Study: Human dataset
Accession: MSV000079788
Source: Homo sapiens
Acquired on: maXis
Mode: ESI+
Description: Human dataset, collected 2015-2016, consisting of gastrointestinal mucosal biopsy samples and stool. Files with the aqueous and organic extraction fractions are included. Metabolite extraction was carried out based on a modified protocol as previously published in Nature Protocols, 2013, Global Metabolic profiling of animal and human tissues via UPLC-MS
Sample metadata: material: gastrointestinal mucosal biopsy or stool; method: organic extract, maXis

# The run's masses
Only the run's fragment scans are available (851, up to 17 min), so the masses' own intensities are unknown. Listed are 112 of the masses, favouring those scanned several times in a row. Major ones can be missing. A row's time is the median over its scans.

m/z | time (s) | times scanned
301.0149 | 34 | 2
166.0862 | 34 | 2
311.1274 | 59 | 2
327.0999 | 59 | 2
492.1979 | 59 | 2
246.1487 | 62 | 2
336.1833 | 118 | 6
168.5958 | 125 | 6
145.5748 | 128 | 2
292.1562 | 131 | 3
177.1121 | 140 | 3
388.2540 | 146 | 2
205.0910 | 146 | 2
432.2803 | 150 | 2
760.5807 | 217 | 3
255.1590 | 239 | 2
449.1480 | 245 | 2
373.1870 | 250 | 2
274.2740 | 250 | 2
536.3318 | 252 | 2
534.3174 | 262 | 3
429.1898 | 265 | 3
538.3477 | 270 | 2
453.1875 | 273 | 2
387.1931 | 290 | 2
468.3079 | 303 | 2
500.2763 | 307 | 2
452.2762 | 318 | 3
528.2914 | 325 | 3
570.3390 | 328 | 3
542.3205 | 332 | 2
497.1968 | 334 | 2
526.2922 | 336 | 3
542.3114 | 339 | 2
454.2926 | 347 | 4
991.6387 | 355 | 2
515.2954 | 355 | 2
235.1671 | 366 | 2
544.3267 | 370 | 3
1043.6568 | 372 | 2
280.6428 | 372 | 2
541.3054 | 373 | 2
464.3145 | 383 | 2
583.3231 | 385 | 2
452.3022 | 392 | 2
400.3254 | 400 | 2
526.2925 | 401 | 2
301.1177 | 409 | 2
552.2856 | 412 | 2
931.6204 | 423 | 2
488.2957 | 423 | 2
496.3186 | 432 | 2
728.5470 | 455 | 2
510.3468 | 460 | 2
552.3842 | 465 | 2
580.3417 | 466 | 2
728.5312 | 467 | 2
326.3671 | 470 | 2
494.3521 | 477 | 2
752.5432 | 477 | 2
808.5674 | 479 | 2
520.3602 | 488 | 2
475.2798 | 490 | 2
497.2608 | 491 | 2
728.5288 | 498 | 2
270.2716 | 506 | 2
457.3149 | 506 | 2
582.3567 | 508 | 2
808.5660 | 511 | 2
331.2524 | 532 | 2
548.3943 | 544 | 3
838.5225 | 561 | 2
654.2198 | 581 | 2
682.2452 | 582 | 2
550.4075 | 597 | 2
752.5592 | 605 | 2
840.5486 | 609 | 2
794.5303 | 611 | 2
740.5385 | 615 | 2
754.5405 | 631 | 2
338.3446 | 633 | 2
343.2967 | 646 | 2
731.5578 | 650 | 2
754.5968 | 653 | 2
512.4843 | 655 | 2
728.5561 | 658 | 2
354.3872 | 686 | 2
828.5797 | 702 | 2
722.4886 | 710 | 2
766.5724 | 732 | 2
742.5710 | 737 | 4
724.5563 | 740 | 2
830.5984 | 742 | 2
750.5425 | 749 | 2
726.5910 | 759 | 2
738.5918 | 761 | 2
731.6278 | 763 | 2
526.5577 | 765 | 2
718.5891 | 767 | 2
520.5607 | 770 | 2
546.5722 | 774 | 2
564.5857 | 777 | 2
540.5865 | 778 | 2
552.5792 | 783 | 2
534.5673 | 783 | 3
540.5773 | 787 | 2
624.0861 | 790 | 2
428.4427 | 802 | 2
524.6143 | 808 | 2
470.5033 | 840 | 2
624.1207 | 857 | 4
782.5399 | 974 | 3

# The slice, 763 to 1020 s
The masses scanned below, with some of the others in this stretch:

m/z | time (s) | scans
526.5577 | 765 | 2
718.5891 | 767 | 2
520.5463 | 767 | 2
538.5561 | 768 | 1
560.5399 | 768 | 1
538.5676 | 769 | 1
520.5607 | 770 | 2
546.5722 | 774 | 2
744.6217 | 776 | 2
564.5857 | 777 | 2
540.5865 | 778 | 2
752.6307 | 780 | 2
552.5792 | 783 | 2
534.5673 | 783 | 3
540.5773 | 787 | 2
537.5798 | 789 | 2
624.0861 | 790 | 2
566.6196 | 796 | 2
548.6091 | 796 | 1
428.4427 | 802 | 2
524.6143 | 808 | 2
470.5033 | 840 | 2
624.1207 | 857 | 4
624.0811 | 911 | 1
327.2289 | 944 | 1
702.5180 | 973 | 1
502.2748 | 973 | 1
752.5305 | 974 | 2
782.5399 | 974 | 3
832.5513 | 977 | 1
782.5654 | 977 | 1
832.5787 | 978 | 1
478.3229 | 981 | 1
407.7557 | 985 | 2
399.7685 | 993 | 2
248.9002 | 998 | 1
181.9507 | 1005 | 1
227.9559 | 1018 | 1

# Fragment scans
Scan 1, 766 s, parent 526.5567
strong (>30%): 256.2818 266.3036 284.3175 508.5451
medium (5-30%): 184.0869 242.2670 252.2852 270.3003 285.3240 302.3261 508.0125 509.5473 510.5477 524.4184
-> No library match. No confident formula. Neutral losses: H2O to 508.5451.

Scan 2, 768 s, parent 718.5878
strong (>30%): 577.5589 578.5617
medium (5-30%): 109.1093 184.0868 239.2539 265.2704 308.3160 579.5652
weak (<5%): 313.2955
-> Tentative composition C40H80NO9+. This scan alone may not settle the call.
Peaks:
  577.5589 C38H73O3+ (loss of C2H7NO6)

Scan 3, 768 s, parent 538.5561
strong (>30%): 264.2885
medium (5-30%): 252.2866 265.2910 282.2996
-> Tentative composition C35H72NO2+. This scan alone may not settle the call. Much of the strong signal is not assigned to this ion.

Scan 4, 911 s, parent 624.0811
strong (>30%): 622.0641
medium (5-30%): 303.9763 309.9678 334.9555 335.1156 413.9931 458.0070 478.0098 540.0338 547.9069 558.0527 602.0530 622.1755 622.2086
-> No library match. Ranked ion formulas (unconfirmed): C17H28N3O18P2+, score 0.17.

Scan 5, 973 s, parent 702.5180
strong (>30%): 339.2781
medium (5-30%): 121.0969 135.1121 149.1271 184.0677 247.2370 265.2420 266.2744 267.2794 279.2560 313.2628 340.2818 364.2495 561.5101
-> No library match. No confident formula. Low-mass fragments fit 149.1271 C6H17N2O2+, 135.1121 C5H15N2O2+.

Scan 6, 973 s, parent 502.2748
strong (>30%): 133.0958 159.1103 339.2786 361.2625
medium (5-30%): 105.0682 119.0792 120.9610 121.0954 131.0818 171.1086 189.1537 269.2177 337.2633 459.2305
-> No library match. No confident formula. Low-mass fragments fit 133.0958 C5H13N2O2+.

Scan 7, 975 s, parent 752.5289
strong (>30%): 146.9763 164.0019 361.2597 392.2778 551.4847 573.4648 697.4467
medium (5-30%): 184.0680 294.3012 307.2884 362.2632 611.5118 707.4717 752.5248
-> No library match. No confident formula. Neutral losses: C2H7N to 707.4717, C2H8NO4P to 611.5118.

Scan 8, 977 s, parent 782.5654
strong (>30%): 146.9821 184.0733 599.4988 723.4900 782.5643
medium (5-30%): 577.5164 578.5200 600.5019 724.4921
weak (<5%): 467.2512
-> [M+Na]+ of PC 34:1, C42H82NO8P.
Peaks:
  146.9821 C2H5NaO4P+
  467.2512 C23H41NaO6P+
  723.4900 C39H73NaO8P+ (loss of C3H9N)
  782.5643 precursor

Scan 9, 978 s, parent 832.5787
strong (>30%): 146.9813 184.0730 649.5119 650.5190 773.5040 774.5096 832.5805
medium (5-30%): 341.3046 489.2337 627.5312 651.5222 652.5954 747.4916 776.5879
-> Tentative composition C46H84NNaO8P+.
Peaks:
  146.9813 C2H5NaO4P+
  341.3046 C21H41O3+
  747.4916 C41H73NaO8P+ (loss of C5H11N)
  773.5040 C43H75NaO8P+ (loss of C3H9N)
  774.5096 C42H74NNaO8P+ (loss of C4H10)
  832.5805 precursor

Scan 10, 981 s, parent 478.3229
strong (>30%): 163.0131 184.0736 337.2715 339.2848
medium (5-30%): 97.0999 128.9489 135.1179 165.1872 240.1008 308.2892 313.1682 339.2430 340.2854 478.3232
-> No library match. No confident formula. Low-mass fragments fit 135.1179 C10H15+, 97.0999 C7H13+.

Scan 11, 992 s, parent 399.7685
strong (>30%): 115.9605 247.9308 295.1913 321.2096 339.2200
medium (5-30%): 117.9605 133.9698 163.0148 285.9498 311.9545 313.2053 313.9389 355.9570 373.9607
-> Reads as inorganic or metal-containing ion. This scan alone may not settle the call.

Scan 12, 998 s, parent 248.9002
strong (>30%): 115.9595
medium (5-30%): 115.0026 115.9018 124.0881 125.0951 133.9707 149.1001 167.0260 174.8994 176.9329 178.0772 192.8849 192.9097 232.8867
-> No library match. No confident formula. Neutral losses: C2H2O3 to 174.8994.

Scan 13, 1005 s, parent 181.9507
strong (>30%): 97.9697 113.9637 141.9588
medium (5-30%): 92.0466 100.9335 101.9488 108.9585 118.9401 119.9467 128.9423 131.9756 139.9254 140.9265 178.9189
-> Reads as inorganic or metal-containing ion. This scan alone may not settle the call.

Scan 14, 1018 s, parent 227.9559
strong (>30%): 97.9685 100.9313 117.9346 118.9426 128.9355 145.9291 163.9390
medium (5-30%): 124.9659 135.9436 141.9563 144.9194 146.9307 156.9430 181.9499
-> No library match. No confident formula. Neutral losses: CH2O2 to 181.9499, CH2O2 + H2O to 163.9390, C3H2O3 to 141.9563.

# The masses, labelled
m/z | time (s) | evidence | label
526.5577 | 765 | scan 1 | unassigned
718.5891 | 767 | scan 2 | tentatively C40H80NO9+
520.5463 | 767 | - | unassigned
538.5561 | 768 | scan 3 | tentatively C35H72NO2+ (the spectrum may be mixed)
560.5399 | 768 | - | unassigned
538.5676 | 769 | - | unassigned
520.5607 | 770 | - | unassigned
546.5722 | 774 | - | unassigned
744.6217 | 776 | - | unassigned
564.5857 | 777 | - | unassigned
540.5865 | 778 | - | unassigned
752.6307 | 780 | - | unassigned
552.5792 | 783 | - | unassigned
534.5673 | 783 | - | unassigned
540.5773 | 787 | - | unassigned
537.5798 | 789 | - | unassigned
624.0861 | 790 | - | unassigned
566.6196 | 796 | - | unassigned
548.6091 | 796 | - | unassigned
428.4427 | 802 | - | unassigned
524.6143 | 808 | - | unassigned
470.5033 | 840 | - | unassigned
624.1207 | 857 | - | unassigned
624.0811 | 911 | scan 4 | unassigned
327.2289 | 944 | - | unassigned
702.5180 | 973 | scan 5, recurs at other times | unassigned (perhaps background, or a peak's tail)
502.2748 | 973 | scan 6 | unassigned
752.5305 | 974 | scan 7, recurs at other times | unassigned (perhaps background, or a peak's tail)
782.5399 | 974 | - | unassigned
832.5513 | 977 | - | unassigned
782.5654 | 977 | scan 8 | PC 34:1, C42H82NO8P [M+Na]+
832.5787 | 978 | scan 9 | tentatively C46H84NNaO8P+
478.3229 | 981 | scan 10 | unassigned
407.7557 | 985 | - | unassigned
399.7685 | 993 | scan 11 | probably an inorganic or metal-containing ion
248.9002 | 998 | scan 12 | unassigned
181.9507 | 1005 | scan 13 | probably an inorganic or metal-containing ion
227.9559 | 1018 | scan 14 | unassigned